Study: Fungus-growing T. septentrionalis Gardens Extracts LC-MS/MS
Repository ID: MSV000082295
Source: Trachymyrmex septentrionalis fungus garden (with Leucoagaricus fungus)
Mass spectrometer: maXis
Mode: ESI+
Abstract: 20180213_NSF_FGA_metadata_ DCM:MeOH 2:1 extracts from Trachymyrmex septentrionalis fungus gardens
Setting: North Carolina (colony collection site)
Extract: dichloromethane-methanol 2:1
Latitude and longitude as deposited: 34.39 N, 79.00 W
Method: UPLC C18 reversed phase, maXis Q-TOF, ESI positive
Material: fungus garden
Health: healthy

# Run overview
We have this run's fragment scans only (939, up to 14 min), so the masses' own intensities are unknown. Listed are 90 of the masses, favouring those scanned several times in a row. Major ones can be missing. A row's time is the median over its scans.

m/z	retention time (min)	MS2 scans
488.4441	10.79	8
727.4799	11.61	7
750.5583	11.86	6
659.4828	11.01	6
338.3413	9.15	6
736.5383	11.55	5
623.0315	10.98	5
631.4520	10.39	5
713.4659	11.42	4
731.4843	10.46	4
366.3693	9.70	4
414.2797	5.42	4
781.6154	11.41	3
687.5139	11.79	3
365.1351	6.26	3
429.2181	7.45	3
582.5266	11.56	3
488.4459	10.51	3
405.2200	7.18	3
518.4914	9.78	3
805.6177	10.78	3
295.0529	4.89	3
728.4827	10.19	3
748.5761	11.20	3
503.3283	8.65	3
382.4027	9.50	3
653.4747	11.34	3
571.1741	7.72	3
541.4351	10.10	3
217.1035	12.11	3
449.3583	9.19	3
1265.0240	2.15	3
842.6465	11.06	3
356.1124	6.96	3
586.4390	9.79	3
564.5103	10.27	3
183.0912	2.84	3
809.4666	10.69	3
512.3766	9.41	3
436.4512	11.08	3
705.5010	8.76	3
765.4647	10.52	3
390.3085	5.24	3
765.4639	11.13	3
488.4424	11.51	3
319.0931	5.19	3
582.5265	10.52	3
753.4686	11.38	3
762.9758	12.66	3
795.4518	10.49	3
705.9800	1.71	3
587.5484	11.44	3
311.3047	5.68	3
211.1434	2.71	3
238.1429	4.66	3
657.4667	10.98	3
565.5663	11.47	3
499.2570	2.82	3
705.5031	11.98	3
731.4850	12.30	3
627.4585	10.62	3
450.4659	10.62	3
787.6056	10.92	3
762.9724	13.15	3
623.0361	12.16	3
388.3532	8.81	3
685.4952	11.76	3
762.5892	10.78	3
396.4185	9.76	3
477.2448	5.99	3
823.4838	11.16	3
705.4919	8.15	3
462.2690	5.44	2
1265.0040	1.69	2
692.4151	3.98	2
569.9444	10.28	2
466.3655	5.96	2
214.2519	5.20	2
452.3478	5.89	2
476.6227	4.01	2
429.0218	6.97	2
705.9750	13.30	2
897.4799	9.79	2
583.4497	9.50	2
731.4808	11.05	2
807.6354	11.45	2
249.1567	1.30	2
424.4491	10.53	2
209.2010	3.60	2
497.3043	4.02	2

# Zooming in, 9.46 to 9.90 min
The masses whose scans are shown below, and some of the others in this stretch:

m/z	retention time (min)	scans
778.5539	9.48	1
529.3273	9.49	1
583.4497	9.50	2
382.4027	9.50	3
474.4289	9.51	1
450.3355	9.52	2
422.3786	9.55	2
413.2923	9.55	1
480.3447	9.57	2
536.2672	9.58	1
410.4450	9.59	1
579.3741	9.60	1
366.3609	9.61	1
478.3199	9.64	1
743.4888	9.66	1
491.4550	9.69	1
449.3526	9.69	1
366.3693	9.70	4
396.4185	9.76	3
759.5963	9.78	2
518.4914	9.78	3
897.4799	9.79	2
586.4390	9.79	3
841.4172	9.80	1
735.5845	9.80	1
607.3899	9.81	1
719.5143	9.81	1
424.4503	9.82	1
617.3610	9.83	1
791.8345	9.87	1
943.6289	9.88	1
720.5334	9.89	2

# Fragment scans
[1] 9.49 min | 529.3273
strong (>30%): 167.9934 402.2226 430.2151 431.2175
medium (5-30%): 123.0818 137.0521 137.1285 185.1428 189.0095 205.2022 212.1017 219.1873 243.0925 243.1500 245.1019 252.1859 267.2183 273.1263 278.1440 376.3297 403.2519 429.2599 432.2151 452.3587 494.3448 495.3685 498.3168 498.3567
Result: Low-mass fragments fit 123.0818 C8H11O+.

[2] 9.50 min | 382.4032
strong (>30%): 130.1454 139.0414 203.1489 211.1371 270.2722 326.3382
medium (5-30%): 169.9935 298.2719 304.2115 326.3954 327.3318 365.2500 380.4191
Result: Composition C25H52NO+; not identified further. A better scan would help confirm this.

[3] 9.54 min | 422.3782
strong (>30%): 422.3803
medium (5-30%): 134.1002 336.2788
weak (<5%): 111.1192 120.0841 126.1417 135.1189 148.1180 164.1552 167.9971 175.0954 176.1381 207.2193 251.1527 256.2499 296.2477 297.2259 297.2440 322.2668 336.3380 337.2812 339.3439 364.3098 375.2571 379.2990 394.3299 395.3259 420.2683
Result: Tentative composition C30H48N+.

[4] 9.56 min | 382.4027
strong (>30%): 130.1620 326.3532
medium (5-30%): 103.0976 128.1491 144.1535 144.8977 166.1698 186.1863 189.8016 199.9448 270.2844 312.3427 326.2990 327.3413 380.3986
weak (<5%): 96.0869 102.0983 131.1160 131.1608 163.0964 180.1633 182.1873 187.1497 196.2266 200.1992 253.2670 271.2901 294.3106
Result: Composition C25H52NO+; not identified further. A better scan would help confirm this.

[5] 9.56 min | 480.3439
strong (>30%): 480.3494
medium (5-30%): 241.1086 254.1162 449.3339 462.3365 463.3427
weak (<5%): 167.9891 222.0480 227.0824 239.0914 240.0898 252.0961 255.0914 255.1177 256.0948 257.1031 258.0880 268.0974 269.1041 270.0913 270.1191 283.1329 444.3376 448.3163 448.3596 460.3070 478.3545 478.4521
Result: Mass differences fit H2O to 462.3365, CH4O to 448.3163.

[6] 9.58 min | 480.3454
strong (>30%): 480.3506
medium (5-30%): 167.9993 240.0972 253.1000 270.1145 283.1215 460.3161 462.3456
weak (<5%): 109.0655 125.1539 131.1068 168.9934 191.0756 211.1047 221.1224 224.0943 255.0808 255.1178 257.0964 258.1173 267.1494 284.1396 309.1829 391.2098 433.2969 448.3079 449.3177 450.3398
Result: No annotation.

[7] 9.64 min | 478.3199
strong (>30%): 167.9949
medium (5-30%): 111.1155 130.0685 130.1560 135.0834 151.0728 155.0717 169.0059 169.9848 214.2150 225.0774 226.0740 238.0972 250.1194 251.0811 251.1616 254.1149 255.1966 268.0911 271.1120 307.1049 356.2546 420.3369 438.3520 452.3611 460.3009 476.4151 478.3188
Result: Tentative composition C27H44NO6+. A better scan would help confirm this. Some main peaks are unassigned, so the spectrum may be mixed.

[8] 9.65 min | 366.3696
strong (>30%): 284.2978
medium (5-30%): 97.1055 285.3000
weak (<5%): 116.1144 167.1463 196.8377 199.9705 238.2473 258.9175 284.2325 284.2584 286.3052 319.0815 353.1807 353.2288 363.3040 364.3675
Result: Tentative composition C24H48NO+. A better scan would help confirm this. Some main peaks are unassigned, so the spectrum may be mixed.

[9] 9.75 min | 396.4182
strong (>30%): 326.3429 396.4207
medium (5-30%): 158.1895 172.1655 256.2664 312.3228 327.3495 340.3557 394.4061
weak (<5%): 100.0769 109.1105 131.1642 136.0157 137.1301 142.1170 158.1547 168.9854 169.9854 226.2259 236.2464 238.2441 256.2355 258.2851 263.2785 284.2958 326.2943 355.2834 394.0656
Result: C26H54NO+; most likely C26H53NO as [M+H]+. No structure assigned. Estimated probability 0.78. Likely class: Fatty Acyls. A better scan would help confirm this.
Peak assignments:
  100.0769 = C5H10NO+
  158.1547 = C9H20NO+
  158.1895 = C10H24N+
  326.3429 = C21H44NO+ (loss of C5H10)
  340.3557 = C22H46NO+ (loss of C4H8)
  396.4207 = precursor
Structure candidates for C26H53NO [M+H]+, most likely first:
  N-decylhexadecanamide, CCCCCCCCCCCCCCCC(=O)NCCCCCCCCCC, p=0.10
  amylamine-C21:0, CCCCCCCCCCCCCCCCCCCCC(=O)NCCCCC, p=0.05
  something else, p=0.85

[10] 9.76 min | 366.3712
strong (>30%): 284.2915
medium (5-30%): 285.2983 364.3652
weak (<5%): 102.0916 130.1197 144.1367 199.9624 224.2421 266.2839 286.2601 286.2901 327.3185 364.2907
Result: Tentative composition C24H48NO+. A better scan would help confirm this. Some main peaks are unassigned, so the spectrum may be mixed.

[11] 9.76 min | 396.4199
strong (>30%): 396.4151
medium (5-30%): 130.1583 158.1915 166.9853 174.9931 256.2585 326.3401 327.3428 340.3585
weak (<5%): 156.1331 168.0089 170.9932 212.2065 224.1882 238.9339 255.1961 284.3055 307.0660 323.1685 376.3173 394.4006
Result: Mass differences fit C4H8 to 340.3585. Low-mass fragments fit 158.1915 C10H24N+, 130.1583 C8H20N+.

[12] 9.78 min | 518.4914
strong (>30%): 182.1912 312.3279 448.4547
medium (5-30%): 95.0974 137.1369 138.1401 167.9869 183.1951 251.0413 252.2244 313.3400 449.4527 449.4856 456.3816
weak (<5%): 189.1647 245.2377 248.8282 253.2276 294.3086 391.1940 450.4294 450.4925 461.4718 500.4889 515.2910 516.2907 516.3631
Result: Candidate ion formulas, none certain: C34H64NO2+ 0.57. Under C34H64NO2+: assigned product ions: 450.4294 C29H56NO2+, 448.4547 C30H58NO+, 312.3279 C20H42NO+, 189.1647 C14H21+, 182.1912 C12H24N+.

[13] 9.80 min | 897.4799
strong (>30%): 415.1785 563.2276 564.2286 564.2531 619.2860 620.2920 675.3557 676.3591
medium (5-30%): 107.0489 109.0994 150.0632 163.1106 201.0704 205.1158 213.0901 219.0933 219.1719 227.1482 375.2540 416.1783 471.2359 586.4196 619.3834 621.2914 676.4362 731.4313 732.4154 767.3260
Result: Tentative composition C53H69O12+. Estimated probability 0.57.
Peak assignments:
  107.0489 = C7H7O+
  163.1106 = C11H15O+
  201.0704 = C16H9+
  213.0901 = C14H13O2+
  375.2540 = C23H35O4+
  416.1783 = C30H24O2+•
  563.2276 = C32H35O9+
  619.2860 = C36H43O9+
  675.3557 = C40H51O9+
  732.4154 = C51H56O4+•
Structure candidates for C53H68O12 [M+H]+, most likely first:
  CC(C)(C)c1cc(CCC(=O)OCC(COC(=O)CCc2ccc(O)cc2)(COC(=O)CCc2ccc(O)cc2)COC(=O)CCc2cc(C(C)(C)C)c(O)c(C(C)(C)C)c2)ccc1O (in silico), p=0.14
  something else, p=0.86

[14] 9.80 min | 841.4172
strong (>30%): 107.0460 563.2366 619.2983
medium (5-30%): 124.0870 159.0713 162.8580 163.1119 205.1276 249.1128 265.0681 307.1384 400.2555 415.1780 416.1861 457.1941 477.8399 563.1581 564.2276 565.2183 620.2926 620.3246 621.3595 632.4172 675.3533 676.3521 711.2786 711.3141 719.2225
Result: Tentative composition C49H61O12+. A better scan would help confirm this. Some main peaks are unassigned, so the spectrum may be mixed.

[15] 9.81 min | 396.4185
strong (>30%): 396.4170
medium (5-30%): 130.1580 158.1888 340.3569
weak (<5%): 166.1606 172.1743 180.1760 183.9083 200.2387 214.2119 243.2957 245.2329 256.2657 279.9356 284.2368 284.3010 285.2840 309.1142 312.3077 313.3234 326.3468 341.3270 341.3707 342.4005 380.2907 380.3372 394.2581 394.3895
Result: Tentative composition C26H54NO+. Estimated probability 0.84.
Peak assignments:
  130.1580 = C8H20N+
  180.1760 = C12H22N+
  200.2387 = C13H30N+
  256.2657 = C16H34NO+
  340.3569 = C22H46NO+ (loss of C4H8)
  396.4170 = precursor
Structure candidates for C26H53NO [M+H]+, most likely first:
  N,N-dibutyloctadecanamide, CCCCCCCCCCCCCCCCCC(=O)N(CCCC)CCCC, p=0.20
  N-(2-methylpropyl)docosanamide, CCCCCCCCCCCCCCCCCCCCCC(=O)NCC(C)C, p=0.04
  something else, p=0.76

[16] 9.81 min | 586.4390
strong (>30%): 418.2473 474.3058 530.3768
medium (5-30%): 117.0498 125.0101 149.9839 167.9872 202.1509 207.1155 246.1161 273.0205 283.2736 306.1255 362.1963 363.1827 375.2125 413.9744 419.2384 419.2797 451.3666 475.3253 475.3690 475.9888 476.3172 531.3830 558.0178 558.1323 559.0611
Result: Tentative composition C36H61NO3P+. A better scan would help confirm this. Some main peaks are unassigned, so the spectrum may be mixed.

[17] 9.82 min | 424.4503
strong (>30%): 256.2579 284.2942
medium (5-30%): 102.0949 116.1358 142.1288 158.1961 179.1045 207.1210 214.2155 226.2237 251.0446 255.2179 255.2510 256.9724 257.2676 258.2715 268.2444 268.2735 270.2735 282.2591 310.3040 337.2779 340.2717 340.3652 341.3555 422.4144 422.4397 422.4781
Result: Tentative composition C28H58NO+. Some main peaks are unassigned, so the spectrum may be mixed.

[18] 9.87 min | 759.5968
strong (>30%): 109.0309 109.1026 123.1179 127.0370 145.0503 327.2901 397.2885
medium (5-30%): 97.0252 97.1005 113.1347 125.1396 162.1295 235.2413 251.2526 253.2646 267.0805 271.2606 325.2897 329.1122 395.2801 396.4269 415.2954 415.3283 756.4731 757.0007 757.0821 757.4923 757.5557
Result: Low-mass fragments fit 123.1179 C9H15+, 97.1005 C7H13+.

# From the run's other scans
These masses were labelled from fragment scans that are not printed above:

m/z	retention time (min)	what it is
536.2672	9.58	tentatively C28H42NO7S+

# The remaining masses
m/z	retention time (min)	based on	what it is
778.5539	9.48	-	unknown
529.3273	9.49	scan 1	unknown
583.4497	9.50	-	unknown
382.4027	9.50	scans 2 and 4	probably C25H52NO+
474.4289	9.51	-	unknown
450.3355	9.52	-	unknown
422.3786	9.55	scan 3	tentatively C30H48N+
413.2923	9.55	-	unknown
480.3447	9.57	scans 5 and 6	unknown
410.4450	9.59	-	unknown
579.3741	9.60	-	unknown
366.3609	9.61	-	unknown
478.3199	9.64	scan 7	tentatively C27H44NO6+ (the spectrum may be mixed)
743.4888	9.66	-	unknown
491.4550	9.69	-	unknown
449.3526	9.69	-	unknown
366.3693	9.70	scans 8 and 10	tentatively C24H48NO+ (the spectrum may be mixed)
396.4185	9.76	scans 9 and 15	probably C26H53NO [M+H]+
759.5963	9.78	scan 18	unknown
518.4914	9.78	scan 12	unknown
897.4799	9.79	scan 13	tentatively C53H69O12+
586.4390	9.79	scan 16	tentatively C36H61NO3P+ (the spectrum may be mixed)
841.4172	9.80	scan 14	tentatively C49H61O12+ (the spectrum may be mixed)
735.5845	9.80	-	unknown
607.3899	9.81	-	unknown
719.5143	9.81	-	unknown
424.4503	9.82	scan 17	tentatively C28H58NO+ (the spectrum may be mixed)
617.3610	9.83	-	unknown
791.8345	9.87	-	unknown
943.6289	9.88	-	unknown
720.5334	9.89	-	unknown